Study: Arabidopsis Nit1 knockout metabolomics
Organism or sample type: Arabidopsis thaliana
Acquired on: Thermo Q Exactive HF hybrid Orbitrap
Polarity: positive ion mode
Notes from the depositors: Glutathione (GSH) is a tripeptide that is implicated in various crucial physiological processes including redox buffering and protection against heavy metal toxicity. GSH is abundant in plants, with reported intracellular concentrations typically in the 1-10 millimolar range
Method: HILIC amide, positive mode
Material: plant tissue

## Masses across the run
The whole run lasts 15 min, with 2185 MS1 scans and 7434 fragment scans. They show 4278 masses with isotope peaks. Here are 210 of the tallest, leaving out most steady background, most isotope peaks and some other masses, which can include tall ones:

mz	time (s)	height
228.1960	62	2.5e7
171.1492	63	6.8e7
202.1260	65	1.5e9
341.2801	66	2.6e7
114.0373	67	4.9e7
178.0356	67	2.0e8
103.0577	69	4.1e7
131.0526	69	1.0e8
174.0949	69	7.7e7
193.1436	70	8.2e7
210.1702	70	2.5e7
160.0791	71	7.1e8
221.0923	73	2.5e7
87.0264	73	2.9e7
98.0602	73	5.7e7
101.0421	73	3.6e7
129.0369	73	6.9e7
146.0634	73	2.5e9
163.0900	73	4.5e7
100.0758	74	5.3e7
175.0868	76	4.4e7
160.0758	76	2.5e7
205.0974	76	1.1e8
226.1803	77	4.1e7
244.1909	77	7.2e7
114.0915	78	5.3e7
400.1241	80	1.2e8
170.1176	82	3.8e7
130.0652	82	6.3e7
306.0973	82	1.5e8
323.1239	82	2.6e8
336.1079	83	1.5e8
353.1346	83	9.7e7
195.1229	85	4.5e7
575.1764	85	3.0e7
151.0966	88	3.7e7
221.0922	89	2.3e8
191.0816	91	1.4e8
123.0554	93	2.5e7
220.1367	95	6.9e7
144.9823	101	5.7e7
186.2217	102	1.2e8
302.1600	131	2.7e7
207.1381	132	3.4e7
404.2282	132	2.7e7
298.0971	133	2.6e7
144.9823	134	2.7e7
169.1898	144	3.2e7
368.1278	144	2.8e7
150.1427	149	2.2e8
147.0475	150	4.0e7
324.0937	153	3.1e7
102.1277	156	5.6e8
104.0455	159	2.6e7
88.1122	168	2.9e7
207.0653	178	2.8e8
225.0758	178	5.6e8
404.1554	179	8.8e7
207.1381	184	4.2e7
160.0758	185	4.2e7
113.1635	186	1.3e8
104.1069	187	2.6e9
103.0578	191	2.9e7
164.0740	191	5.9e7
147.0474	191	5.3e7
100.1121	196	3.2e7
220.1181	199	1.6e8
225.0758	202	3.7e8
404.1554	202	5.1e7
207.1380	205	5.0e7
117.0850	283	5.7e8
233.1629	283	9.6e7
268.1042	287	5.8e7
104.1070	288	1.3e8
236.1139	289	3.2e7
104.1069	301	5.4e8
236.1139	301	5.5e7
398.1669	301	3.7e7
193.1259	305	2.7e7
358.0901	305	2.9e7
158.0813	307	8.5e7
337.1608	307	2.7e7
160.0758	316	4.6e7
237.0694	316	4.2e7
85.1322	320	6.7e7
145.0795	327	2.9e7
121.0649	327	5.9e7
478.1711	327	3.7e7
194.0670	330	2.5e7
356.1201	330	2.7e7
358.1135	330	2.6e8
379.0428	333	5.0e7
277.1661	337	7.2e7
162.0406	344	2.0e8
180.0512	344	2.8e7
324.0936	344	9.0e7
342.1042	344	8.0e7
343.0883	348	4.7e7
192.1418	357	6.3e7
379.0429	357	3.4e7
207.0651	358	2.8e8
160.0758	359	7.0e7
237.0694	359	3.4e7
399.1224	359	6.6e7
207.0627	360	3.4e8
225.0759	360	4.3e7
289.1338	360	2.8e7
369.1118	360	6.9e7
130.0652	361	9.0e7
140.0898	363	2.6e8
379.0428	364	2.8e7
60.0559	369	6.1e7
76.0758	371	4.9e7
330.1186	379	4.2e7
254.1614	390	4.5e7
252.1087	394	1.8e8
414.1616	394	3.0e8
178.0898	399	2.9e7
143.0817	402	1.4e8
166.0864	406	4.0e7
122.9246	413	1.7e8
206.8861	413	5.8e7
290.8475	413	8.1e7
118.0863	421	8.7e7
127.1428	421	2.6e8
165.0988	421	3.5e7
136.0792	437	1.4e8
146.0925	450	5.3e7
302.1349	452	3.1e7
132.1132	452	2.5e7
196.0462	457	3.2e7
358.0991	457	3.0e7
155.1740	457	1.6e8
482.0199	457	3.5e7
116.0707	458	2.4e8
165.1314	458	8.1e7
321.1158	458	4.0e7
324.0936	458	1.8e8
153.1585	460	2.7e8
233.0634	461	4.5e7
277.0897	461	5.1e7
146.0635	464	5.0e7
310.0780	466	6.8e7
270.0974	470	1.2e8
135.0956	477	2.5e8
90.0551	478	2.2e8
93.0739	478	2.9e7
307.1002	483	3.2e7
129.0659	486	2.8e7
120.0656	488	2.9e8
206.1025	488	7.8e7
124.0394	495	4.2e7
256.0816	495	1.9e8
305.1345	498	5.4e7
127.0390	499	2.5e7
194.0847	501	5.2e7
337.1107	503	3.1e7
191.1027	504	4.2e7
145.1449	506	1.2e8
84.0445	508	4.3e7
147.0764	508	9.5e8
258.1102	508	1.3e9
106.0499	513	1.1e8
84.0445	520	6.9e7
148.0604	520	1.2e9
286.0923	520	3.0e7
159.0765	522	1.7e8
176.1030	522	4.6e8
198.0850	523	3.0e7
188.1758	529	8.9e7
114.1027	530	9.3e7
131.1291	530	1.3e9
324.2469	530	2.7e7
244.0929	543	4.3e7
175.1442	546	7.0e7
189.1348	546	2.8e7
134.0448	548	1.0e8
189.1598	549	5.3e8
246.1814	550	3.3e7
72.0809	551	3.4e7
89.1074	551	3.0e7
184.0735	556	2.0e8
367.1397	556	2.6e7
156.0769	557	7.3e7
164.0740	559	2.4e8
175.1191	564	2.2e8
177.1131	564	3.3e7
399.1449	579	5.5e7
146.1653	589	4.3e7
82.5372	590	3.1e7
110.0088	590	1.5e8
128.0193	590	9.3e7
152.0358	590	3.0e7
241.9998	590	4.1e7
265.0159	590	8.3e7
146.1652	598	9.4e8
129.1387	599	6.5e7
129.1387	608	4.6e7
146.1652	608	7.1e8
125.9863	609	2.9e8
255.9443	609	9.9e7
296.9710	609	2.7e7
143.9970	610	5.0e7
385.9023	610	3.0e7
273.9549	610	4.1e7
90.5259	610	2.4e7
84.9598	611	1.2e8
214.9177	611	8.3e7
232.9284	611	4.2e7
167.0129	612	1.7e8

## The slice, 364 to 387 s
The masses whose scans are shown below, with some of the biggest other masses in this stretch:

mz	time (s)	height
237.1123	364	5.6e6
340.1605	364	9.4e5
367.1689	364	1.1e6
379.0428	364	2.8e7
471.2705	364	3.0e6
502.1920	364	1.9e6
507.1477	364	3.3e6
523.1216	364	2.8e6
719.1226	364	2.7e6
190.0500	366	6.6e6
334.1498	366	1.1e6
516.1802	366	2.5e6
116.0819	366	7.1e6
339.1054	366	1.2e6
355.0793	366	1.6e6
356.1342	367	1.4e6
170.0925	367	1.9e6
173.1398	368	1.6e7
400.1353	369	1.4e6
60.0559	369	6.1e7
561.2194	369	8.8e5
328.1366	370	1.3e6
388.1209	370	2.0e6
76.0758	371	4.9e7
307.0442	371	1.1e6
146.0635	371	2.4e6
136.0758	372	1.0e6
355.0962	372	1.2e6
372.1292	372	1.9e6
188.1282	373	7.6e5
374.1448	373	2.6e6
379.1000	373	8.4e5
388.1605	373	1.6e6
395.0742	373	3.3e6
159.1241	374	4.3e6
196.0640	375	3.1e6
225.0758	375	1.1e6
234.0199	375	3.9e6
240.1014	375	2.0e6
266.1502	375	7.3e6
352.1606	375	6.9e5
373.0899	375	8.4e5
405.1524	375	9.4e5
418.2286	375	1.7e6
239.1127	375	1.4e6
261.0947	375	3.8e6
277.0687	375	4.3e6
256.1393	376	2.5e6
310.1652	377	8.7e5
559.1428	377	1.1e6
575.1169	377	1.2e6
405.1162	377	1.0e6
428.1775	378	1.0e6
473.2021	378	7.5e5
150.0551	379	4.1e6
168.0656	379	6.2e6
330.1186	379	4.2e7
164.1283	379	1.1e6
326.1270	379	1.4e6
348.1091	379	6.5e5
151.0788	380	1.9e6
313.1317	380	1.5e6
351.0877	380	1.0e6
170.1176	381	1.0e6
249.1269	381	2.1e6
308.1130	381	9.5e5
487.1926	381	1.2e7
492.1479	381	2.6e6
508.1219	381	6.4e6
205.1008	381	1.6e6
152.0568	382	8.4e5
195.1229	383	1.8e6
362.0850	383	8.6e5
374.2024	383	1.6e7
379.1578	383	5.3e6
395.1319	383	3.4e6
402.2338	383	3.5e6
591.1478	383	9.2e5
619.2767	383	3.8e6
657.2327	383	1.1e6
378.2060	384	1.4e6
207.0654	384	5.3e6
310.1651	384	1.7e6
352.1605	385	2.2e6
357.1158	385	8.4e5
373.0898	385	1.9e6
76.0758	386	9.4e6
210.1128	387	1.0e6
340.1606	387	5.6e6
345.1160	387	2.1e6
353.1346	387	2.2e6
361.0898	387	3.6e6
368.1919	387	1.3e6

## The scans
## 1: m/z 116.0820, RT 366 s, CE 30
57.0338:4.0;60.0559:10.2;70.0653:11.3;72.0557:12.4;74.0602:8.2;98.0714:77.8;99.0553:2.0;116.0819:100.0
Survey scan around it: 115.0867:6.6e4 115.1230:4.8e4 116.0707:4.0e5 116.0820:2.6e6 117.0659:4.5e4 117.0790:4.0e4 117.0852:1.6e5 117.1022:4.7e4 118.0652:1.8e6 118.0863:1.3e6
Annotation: C4H10N3O+; most likely C4H9N3O as [M+H]+. No structure assigned.
Structure candidates for C4H9N3O [M+H]+, most likely first:
- 34% 2-amino-1,4,5,6-tetrahydropyrimidin-6-ol, NC1=NCCC(O)N1
- 4% 2-(3-oxopropyl)guanidine, NC(N)=NCCC=O
- 62% something else

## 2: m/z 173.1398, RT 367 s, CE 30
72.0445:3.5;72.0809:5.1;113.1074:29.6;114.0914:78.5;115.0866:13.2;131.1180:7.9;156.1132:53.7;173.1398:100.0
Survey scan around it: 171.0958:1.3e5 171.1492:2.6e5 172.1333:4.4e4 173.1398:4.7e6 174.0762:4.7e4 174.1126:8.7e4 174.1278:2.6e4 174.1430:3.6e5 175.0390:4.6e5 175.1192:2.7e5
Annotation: Level 2: Acetylagmatine | C7H16N4O | [M+H]+ | CC(=O)NCCCCN=C(N)N

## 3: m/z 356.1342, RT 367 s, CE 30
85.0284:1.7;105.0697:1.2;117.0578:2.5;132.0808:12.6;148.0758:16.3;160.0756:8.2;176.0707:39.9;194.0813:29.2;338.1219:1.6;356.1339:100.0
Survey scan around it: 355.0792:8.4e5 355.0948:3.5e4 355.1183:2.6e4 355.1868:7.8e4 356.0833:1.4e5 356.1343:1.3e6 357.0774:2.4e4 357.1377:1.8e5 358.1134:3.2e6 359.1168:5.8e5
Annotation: Tentative composition C16H22NO8+.

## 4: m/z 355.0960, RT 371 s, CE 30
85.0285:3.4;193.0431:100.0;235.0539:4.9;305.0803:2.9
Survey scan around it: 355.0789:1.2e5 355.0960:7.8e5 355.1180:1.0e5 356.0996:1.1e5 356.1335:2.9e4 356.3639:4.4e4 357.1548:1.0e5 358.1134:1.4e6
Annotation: C15H19N2O6S+; most likely C15H18N2O6S as [M+H]+. No structure assigned.

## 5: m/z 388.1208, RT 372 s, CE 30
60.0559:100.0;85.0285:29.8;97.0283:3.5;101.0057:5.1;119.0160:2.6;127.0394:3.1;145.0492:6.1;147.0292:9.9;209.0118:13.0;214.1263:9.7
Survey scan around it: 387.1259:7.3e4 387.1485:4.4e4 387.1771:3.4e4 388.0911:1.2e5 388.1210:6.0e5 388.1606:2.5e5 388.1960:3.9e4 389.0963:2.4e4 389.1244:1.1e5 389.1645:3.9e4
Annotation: By mass alone: 147.0292 C5H7O5+, 85.0285 C4H5O2+.

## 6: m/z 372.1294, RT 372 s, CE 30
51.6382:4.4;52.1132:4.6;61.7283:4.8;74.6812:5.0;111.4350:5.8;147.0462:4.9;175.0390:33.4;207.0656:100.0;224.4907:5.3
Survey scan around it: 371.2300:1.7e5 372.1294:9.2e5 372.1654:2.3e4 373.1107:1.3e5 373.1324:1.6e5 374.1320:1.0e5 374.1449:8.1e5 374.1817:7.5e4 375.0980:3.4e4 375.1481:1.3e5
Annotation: Ion formula C16H22NO9+; adduct and structure open.

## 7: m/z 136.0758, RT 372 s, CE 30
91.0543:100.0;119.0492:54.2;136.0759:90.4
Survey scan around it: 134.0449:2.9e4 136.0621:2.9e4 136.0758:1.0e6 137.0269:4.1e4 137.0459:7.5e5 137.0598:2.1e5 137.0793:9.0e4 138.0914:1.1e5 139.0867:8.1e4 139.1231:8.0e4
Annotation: Ion formula C8H10NO+; adduct and structure open.

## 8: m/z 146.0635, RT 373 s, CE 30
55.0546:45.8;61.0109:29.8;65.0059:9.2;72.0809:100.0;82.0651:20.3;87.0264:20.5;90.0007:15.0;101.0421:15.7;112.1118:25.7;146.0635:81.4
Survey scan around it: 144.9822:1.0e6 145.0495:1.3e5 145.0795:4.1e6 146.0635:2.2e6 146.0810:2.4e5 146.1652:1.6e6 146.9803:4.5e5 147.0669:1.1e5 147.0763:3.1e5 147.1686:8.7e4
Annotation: Ion formula C6H12NOS+; adduct and structure open. Class: Sulfoxides.

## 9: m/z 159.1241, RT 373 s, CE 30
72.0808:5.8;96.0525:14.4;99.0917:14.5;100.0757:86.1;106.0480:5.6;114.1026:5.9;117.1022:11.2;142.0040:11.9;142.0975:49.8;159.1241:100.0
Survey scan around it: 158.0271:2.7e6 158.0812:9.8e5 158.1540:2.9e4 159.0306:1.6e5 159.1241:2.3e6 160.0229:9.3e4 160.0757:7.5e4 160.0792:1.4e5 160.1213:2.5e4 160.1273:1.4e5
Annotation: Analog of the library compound (CCCC(=O)NCCCCN=C(N)N); mass difference -42.0470, -C3H6. So [M+H]+ of C6H14N4O. The formula is firmer than the structure.

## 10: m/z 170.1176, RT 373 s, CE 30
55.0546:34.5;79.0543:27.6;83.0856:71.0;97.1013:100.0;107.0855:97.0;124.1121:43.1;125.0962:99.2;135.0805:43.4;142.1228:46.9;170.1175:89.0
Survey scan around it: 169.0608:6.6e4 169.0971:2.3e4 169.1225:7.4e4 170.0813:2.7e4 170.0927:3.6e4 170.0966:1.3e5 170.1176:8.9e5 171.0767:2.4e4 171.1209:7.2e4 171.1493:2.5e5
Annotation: Ion formula C9H16NO2+; adduct and structure open.

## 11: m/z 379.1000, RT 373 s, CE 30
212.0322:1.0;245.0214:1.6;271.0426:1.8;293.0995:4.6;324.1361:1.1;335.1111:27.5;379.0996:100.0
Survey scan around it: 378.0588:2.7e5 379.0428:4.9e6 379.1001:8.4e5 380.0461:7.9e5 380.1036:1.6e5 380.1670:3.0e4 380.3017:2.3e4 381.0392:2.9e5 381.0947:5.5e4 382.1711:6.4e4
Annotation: Losses from the precursor: CO2 to 335.1111. [M+Na]+ of C16H20O9; a weak lead is O=C(O)CC(=O)OCC1OC(OCc2ccccc2)C(O)C(O)C1O or something close to it. The spectrum may be mixed.

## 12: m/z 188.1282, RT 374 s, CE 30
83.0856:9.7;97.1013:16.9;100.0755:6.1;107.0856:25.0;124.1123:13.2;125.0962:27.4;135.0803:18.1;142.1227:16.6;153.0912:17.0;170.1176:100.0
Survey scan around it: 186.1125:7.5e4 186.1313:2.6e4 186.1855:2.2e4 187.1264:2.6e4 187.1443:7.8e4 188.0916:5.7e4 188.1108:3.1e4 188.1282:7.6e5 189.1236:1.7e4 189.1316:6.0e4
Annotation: C9H18NO3+; most likely C9H17NO3 as [M+H]+. No structure assigned.
Structure candidates for C9H17NO3 [M+H]+, most likely first:
- 35% 9-amino-9-oxononanoic acid, NC(=O)CCCCCCCC(=O)O
- 7% 8-amino-7-oxononanoic acid, CC(N)C(=O)CCCCCC(=O)O
- 5% 8-amino-2-methyl-8-oxooctanoic acid, CC(CCCCCC(N)=O)C(=O)O
- 53% something else

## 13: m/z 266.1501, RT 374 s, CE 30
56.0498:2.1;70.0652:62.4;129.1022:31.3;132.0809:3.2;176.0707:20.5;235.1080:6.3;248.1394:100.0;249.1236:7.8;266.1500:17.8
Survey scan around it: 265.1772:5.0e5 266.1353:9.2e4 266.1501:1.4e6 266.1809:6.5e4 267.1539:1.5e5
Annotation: Ion formula C13H20N3O3+; adduct and structure open.

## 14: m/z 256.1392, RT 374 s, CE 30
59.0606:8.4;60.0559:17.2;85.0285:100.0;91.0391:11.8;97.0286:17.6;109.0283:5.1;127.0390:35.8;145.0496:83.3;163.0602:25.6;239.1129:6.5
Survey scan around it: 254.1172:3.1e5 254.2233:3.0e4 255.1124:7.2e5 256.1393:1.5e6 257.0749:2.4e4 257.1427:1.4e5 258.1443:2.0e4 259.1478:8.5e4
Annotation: [M+NH4]+ of C9H18O7; a weak lead is 2-Hydroxypropyl beta-D-glucopyranoside, CC(O)COC1OC(CO)C(O)C(O)C1O or something close to it. Class: Organooxygen compounds.
Structure candidates for C9H18O7 [M+NH4]+, most likely first:
- 24% 2-Hydroxypropyl beta-D-glucopyranoside, CC(O)COC1OC(CO)C(O)C(O)C1O
- 76% something else

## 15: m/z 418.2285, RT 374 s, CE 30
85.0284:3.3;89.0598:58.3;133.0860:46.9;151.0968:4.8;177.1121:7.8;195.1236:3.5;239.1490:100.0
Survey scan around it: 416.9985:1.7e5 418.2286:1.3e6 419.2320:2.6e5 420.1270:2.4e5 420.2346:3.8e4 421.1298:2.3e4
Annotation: C16H36NO11+; most likely C16H32O11 as [M+NH4]+. No structure assigned. Class: Organooxygen compounds.
Structure candidates for C16H32O11 [M+NH4]+, most likely first:
- 20% OCCOCCOCCOCCOCCOC1OC(CO)C(O)C(O)C1O (in silico)
- 80% something else

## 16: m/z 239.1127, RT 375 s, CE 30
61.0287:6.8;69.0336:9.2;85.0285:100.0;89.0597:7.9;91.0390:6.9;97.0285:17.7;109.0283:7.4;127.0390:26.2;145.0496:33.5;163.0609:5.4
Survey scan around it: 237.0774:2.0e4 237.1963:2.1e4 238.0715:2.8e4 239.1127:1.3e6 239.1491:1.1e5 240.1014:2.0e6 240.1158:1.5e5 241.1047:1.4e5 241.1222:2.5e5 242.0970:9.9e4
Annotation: Comes out with scan 14, and together they fit one molecule, C9H18O7, as [M+NH4]+ there and [M+H]+ here. That would make the ion C9H19O7+.

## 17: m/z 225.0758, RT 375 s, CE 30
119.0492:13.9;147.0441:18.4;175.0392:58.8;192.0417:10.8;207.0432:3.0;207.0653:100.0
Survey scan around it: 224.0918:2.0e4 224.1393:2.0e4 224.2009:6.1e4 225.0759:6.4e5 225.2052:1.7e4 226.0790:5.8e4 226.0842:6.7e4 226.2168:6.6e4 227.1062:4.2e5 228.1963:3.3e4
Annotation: Neutral formula C11H12O5 ([M+H]+); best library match Sinapic acid, SMILES COc1cc(C=CC(=O)O)cc(OC)c1O.

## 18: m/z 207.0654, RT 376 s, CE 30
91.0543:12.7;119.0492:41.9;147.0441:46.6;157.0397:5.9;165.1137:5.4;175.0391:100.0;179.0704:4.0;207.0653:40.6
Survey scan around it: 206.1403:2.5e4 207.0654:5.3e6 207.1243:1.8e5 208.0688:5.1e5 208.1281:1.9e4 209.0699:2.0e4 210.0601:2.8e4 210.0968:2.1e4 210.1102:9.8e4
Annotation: Ion formula C11H11O4+; adduct and structure open. Class: Cinnamic acids and derivatives.

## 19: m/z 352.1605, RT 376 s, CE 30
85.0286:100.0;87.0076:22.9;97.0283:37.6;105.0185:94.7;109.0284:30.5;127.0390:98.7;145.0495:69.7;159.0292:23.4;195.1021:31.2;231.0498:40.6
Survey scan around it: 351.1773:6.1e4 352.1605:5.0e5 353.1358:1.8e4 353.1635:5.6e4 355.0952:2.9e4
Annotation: C14H26NO9+; most likely C14H22O9 as [M+NH4]+. No structure assigned.
Structure candidates for C14H22O9 [M+NH4]+, most likely first:
- 10% CC(C)=CCOC1OC(COC(=O)CC(=O)O)C(O)C(O)C1O (in silico)
- 4% C=CC(C)(C)OC1OC(COC(=O)CC(=O)O)C(O)C(O)C1O (in silico)
- 86% something else

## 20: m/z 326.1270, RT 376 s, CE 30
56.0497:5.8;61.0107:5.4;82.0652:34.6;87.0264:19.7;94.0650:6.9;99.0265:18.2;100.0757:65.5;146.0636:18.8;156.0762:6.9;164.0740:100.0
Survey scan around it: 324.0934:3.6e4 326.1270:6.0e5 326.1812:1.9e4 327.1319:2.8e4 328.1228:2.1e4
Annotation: C12H24NO7S+; most likely C12H23NO7S as [M+H]+. No structure assigned. Class: Organooxygen compounds.

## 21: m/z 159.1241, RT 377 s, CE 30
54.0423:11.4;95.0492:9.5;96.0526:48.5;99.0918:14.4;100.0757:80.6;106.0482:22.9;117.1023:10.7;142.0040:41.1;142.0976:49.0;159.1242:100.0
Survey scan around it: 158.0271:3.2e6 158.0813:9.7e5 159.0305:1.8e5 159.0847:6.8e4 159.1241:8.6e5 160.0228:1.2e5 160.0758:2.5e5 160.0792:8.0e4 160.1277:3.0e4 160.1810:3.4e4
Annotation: C6H15N4O+; most likely C6H14N4O as [M+H]+. No structure assigned. Class: Carboxylic acids and derivatives.

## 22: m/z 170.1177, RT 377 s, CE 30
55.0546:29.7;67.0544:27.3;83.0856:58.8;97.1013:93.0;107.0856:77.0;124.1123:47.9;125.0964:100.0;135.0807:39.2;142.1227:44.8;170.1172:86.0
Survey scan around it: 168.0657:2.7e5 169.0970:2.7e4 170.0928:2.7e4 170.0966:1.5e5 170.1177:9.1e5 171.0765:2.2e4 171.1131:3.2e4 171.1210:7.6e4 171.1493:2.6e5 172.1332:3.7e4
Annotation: Ion formula C9H16NO2+; adduct and structure open.

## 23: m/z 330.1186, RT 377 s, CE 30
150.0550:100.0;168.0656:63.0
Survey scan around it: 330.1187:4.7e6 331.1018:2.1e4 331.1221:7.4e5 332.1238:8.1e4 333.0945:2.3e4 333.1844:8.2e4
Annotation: C14H20NO8+; most likely C14H19NO8 as [M+H]+. No structure assigned.

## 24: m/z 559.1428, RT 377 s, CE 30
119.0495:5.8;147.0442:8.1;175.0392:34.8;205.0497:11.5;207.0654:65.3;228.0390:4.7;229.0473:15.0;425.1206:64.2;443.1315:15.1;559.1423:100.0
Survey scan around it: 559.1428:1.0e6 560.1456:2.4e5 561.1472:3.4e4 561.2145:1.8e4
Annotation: C25H28NaO13+; most likely C25H28O13 as [M+Na]+. No structure assigned.

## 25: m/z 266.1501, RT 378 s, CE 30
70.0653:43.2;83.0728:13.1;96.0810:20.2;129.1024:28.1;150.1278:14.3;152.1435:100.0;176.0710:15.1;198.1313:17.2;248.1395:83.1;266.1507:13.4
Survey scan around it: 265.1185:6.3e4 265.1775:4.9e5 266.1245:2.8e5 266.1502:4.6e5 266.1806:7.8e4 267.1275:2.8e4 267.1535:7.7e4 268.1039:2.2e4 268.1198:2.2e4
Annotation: Tentative composition C13H20N3O3+.

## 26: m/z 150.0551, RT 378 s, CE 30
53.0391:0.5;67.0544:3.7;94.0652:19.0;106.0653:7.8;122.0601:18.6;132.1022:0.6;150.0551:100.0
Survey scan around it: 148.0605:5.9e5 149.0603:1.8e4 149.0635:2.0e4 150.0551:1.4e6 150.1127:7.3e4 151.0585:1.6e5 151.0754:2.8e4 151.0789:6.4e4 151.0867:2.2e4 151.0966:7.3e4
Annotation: Comes out with scan 23, which has this ion among its fragments, so it may be a piece broken off in the ion source. Without that clue: Ion formula C8H8NO2+; adduct and structure open. Class: Pyridines and derivatives.

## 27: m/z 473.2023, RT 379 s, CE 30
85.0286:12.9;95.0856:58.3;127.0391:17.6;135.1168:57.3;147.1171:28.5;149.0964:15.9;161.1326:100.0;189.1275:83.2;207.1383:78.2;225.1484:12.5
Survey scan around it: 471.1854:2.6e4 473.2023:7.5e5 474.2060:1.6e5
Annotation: C22H33O11+; most likely C22H32O11 as [M+H]+. No structure assigned.

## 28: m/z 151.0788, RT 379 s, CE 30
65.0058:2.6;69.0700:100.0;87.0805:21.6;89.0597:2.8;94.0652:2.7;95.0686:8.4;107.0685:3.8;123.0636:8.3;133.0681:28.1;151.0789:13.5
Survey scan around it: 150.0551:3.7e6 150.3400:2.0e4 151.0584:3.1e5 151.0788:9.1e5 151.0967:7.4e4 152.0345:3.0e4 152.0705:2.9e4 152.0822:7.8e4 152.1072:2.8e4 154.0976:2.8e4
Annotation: C6H15O2S+; most likely C6H14O2S as [M+H]+. No structure assigned.
Structure candidates for C6H14O2S [M+H]+, most likely first:
- 22% 5-methylsulfinylpentan-1-ol, CS(=O)CCCCCO
- 3% CC(O)CC(C)S(C)=O (in silico)
- 75% something else

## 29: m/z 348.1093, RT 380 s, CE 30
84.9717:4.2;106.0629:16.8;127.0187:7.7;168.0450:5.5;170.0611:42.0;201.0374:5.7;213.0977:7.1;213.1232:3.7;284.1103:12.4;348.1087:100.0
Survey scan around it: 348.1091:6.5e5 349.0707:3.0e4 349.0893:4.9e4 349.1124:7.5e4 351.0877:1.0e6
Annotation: Appears at about the same time as scan 20, and the two masses fit one molecule, C12H23NO7S, as [M+H]+ there and [M+Na]+ here. That would make the ion C12H23NNaO7S+.

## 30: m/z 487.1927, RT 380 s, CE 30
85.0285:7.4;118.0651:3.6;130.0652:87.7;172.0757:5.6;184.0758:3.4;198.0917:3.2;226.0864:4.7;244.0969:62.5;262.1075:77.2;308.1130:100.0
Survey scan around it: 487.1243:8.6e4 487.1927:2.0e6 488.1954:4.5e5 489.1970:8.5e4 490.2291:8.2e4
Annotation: Ion formula C21H31N2O11+; adduct and structure open.

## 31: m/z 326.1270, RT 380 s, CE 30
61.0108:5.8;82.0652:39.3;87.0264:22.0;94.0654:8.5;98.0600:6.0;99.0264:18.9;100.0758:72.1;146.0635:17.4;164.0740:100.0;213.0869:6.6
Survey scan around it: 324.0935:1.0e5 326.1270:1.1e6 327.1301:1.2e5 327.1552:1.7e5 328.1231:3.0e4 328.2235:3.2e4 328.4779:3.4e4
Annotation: C12H24NO7S+; most likely C12H23NO7S as [M+H]+. No structure assigned. Class: Organooxygen compounds.

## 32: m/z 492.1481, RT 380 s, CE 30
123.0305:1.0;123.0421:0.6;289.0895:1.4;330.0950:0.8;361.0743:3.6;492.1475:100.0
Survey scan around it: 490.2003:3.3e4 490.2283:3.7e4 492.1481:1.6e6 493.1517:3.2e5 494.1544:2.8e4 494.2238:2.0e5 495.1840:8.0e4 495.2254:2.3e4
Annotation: Comes out with scan 30, and the two masses fit one molecule, C21H27NO11, as [M+NH4]+ there and [M+Na]+ here. So this ion is probably C21H27NNaO11+.
Structure candidates for C21H27NO11 [M+Na]+, most likely first:
- 48% O=C1OC(C(CO)OC2OC(CO)C(O)C(O)C2O)C(O)C1(O)Cc1c[nH]c2ccccc12
- 52% something else

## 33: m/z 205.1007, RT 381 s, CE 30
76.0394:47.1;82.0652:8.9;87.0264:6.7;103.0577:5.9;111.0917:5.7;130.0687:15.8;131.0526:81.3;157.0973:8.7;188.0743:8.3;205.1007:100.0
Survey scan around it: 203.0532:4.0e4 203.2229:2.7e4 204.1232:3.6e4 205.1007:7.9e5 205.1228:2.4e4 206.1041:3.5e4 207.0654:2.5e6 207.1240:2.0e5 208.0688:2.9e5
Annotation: Ion formula C8H17N2O2S+; adduct and structure open. Class: Carboxylic acids and derivatives.

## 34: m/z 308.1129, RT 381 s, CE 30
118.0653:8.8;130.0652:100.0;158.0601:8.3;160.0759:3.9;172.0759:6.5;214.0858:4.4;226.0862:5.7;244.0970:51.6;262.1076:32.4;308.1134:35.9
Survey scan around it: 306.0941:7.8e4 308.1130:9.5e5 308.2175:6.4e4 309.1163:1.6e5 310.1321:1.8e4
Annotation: Appears at about the same time as scan 30, which has this ion among its fragments, so it may be a piece broken off in the ion source. From this scan alone: Ion formula C15H18NO6+; adduct and structure open.

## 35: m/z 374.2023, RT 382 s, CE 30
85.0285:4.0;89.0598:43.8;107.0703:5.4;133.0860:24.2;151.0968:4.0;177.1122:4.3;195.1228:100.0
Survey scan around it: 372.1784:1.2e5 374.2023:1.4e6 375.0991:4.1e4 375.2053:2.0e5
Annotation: [M+NH4]+ of C14H28O10; a weak lead is OCCOCCOCCOCCOC1OC(CO)C(O)C(O)C1O or something close to it. Class: Organooxygen compounds.

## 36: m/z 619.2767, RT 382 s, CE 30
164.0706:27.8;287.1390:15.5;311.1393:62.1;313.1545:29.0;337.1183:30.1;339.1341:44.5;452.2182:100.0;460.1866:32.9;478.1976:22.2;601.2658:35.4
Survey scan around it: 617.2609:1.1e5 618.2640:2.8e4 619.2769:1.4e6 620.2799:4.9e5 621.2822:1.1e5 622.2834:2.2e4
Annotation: C33H39N4O8+; most likely C33H38N4O8 as [M+H]+. No structure assigned.
Structure candidates for C33H38N4O8 [M+H]+, most likely first:
- 17% C=CC1=C(C)C(Cc2[nH]c(C3c4[nH]c(CC5NC(=O)C(C)=C5CCO)c(C)c4C(=O)C3C(=O)O)c(CCC(=O)O)c2C)NC1=O (in silico)
- 83% something else

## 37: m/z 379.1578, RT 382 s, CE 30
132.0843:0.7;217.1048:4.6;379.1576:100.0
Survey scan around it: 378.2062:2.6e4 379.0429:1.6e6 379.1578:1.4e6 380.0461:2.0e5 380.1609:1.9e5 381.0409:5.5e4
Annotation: Comes out with scan 35, and together they fit one molecule, C14H28O10, as [M+NH4]+ there and [M+Na]+ here. The ion is then C14H28NaO10+.

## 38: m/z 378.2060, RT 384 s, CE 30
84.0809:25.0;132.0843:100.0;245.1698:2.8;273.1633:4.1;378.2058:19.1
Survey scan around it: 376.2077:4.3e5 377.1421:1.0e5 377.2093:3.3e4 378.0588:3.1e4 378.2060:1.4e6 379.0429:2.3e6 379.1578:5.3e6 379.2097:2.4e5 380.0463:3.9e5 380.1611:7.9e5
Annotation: C16H32N3O5S+; most likely C16H31N3O5S as [M+H]+. No structure assigned.

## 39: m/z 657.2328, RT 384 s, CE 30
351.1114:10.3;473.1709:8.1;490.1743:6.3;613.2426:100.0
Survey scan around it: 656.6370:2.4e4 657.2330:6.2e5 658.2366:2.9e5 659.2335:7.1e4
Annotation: Elutes with scan 36, and together they fit one molecule, C33H38N4O8, as [M+H]+ there and [M+K]+ here. The ion is then C33H38KN4O8+.

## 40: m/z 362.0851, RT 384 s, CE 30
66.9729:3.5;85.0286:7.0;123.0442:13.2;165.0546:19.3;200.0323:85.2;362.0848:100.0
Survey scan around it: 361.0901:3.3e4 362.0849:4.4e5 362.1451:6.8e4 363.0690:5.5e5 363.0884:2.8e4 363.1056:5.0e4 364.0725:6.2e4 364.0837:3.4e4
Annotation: Losses from the precursor: C6H10O5 to 200.0323. By mass alone: 123.0442 C7H7O2+, 85.0286 C4H5O2+. Tentative formulas, best first: C10H21NO11P+ 0.56; C12H21KNO9+ 0.24; C15H17NNaO8+ 0.20.

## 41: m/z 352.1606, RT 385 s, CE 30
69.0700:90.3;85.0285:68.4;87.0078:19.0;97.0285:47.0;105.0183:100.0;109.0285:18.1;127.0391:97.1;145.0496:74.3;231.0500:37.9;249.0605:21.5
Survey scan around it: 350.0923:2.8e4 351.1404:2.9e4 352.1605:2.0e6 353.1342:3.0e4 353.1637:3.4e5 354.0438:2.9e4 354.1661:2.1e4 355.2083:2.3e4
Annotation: C14H26NO9+; most likely C14H22O9 as [M+NH4]+. No structure assigned.
Structure candidates for C14H22O9 [M+NH4]+, most likely first:
- 10% CC(C)=CCOC1OC(COC(=O)CC(=O)O)C(O)C(O)C1O (in silico)
- 4% C=CC(C)(C)OC1OC(COC(=O)CC(=O)O)C(O)C(O)C1O (in silico)
- 86% something else

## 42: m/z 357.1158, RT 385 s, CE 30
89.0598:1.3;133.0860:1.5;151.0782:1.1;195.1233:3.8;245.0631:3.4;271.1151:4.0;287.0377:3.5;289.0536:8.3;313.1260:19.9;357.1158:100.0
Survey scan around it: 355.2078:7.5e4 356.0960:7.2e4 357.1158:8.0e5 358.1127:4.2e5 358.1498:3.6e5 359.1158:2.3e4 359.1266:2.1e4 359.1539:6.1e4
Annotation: Appears at about the same time as scan 41, and the two masses fit one molecule, C14H22O9, as [M+NH4]+ there and [M+Na]+ here. So this ion is probably C14H22NaO9+.
Structure candidates for C14H22O9 [M+Na]+, most likely first:
- 7% C=CC(C)(C)OC1OC(COC(=O)CC(=O)O)C(O)C(O)C1O (in silico)
- 5% CC(C)=CCOC1OC(COC(=O)CC(=O)O)C(O)C(O)C1O (in silico)
- 88% something else

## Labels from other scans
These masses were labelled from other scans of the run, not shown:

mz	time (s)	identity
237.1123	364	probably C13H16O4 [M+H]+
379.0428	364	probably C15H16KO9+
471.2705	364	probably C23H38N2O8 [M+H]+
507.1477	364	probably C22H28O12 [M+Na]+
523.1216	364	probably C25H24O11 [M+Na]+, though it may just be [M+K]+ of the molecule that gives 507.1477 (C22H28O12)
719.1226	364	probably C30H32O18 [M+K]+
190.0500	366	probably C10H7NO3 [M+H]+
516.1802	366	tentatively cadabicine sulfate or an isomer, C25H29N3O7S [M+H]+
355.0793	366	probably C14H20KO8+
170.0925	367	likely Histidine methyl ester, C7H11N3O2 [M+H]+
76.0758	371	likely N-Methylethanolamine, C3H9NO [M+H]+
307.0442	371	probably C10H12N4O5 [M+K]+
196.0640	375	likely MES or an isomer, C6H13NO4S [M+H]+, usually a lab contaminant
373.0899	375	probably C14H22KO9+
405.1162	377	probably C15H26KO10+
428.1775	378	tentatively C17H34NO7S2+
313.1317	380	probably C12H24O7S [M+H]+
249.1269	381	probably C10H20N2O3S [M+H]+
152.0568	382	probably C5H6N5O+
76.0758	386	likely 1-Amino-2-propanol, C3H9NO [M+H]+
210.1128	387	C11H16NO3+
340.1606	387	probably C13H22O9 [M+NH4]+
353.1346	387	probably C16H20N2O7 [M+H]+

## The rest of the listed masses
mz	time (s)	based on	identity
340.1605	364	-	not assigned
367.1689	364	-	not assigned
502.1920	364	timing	probably [M+NH4]+ of the molecule that gives 507.1477 (C22H28O12)
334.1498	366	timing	probably [M+NH4]+ of the molecule that gives 355.0793 (C14H20O8)
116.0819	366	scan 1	probably C4H9N3O [M+H]+
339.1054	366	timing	probably [M+Na]+ of the molecule that gives 355.0793 (C14H20O8)
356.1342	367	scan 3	tentatively C16H22NO8+
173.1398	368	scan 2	putatively Acetylagmatine, C7H16N4O [M+H]+
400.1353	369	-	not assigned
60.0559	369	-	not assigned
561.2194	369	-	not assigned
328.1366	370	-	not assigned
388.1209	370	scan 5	not assigned
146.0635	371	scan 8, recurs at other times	C6H12NOS+ (perhaps background, or a peak's tail)
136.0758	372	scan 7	C8H10NO+
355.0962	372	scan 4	probably C15H18N2O6S [M+H]+
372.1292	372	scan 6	C16H22NO9+
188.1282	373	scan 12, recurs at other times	probably C9H17NO3 [M+H]+ (perhaps background, or a peak's tail)
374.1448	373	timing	probably [M+NH4]+ of the molecule that gives 379.1000 (tentatively O=C(O)CC(=O)OCC1OC(OCc2ccccc2)C(O)C(O)C1O or an isomer)
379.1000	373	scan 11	tentatively O=C(O)CC(=O)OCC1OC(OCc2ccccc2)C(O)C(O)C1O or an isomer, C16H20O9 [M+Na]+ (the spectrum may be mixed)
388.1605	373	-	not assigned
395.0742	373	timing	probably [M+K]+ of the molecule that gives 379.1000 (tentatively O=C(O)CC(=O)OCC1OC(OCc2ccccc2)C(O)C(O)C1O or an isomer)
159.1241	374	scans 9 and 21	probably C6H14N4O [M+H]+
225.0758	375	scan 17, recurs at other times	putatively Sinapic acid, C11H12O5 [M+H]+ (perhaps background, or a peak's tail)
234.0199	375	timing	probably [M+K]+ of the molecule that gives 196.0640 (likely MES or an isomer), usually a lab contaminant
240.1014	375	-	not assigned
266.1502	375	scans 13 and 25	C13H20N3O3+
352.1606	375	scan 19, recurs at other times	probably C14H22O9 [M+NH4]+ (perhaps background, or a peak's tail)
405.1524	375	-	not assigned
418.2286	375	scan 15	probably C16H32O11 [M+NH4]+
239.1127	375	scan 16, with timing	probably [M+H]+ of the molecule that gives 256.1393 (tentatively 2-Hydroxypropyl beta-D-glucopyranoside or an isomer)
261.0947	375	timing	probably [M+Na]+ of the molecule that gives 256.1393 (tentatively 2-Hydroxypropyl beta-D-glucopyranoside or an isomer)
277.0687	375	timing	probably [M+K]+ of the molecule that gives 256.1393 (tentatively 2-Hydroxypropyl beta-D-glucopyranoside or an isomer)
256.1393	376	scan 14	tentatively 2-Hydroxypropyl beta-D-glucopyranoside or an isomer, C9H18O7 [M+NH4]+
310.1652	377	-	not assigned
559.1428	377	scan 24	probably C25H28O13 [M+Na]+
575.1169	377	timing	probably [M+K]+ of the molecule that gives 559.1428 (C25H28O13)
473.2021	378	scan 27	probably C22H32O11 [M+H]+
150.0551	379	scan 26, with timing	C8H8NO2+, probably an in-source fragment of the molecule that gives 330.1186 (C14H19NO8)
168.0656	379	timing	probably an in-source fragment of the molecule that gives 330.1186 (C14H19NO8)
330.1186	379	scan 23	probably C14H19NO8 [M+H]+
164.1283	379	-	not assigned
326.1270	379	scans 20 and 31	probably C12H23NO7S [M+H]+
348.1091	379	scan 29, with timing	probably [M+Na]+ of the molecule that gives 326.1270 (C12H23NO7S)
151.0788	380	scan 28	probably C6H14O2S [M+H]+
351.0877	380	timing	probably [M+K]+ of the molecule that gives 313.1317 (C12H24O7S)
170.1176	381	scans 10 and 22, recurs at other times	C9H16NO2+ (perhaps background, or a peak's tail)
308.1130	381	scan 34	C15H18NO6+
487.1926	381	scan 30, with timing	probably [M+NH4]+ of the molecule that gives 492.1479 (C21H27NO11)
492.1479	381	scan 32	probably C21H27NO11 [M+Na]+
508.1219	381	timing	probably [M+K]+ of the molecule that gives 492.1479 (C21H27NO11)
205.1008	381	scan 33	C8H17N2O2S+
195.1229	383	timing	probably an in-source fragment of the molecule that gives 374.2024 (tentatively OCCOCCOCCOCCOC1OC(CO)C(O)C(O)C1O or an isomer), usually a lab contaminant
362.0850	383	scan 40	not assigned
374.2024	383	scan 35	tentatively OCCOCCOCCOCCOC1OC(CO)C(O)C(O)C1O or an isomer, C14H28O10 [M+NH4]+, usually a lab contaminant
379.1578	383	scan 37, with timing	probably [M+Na]+ of the molecule that gives 374.2024 (tentatively OCCOCCOCCOCCOC1OC(CO)C(O)C(O)C1O or an isomer), usually a lab contaminant
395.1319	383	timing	probably [M+K]+ of the molecule that gives 374.2024 (tentatively OCCOCCOCCOCCOC1OC(CO)C(O)C(O)C1O or an isomer), usually a lab contaminant
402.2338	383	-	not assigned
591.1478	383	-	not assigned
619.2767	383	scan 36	probably C33H38N4O8 [M+H]+
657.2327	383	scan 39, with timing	probably [M+K]+ of the molecule that gives 619.2767 (C33H38N4O8)
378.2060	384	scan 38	probably C16H31N3O5S [M+H]+
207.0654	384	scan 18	C11H11O4+
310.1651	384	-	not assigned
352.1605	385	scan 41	probably C14H22O9 [M+NH4]+
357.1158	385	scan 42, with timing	probably [M+Na]+ of the molecule that gives 352.1605 (C14H22O9)
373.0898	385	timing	probably [M+K]+ of the molecule that gives 352.1605 (C14H22O9)
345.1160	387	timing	probably [M+Na]+ of the molecule that gives 340.1606 (C13H22O9)
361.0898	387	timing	probably [M+K]+ of the molecule that gives 340.1606 (C13H22O9)
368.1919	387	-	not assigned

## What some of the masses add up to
- At 364 s, 2 masses probably come from one molecule, C22H28O12: 507.1477 [M+Na]+ and 502.1920 [M+NH4]+.
- At 366 s, 3 masses probably come from one molecule, C14H20O8: 355.0793 [M+K]+, 339.1054 [M+Na]+ and 334.1498 [M+NH4]+.
- At 373 s, 3 masses probably come from one molecule, tentatively O=C(O)CC(=O)OCC1OC(OCc2ccccc2)C(O)C(O)C1O or an isomer (C16H20O9): 379.1000 [M+Na]+, 374.1448 [M+NH4]+ and 395.0742 [M+K]+.
- At 375 s, 2 masses probably come from one molecule, likely MES or an isomer (C6H13NO4S), usually a lab contaminant: 196.0640 [M+H]+ and 234.0199 [M+K]+.
- At 376 s, 4 masses probably come from one molecule, tentatively 2-Hydroxypropyl beta-D-glucopyranoside or an isomer (C9H18O7): 256.1393 [M+NH4]+, 239.1127 [M+H]+, 261.0947 [M+Na]+ and 277.0687 [M+K]+.
- At 377 s, 2 masses probably come from one molecule, C25H28O13: 559.1428 [M+Na]+ and 575.1169 [M+K]+.
- At 379 s, 3 masses probably come from one molecule, C14H19NO8: 330.1186 [M+H]+, 150.0551 fragment and 168.0656 fragment.
- At 379 s, 2 masses probably come from one molecule, C12H23NO7S: 326.1270 [M+H]+ and 348.1091 [M+Na]+.
- At 380 s, 2 masses probably come from one molecule, C12H24O7S: 313.1317 [M+H]+ and 351.0877 [M+K]+.
- At 381 s, 3 masses probably come from one molecule, C21H27NO11: 492.1479 [M+Na]+, 487.1926 [M+NH4]+ and 508.1219 [M+K]+.
- At 383 s, 4 masses probably come from one molecule, tentatively OCCOCCOCCOCCOC1OC(CO)C(O)C(O)C1O or an isomer (C14H28O10), usually a lab contaminant: 374.2024 [M+NH4]+, 379.1578 [M+Na]+, 395.1319 [M+K]+ and 195.1229 fragment.
- At 383 s, 2 masses probably come from one molecule, C33H38N4O8: 619.2767 [M+H]+ and 657.2327 [M+K]+.
- At 385 s, 3 masses probably come from one molecule, C14H22O9: 352.1605 [M+NH4]+, 357.1158 [M+Na]+ and 373.0898 [M+K]+.
- At 387 s, 3 masses probably come from one molecule, C13H22O9: 340.1606 [M+NH4]+, 345.1160 [M+Na]+ and 361.0898 [M+K]+.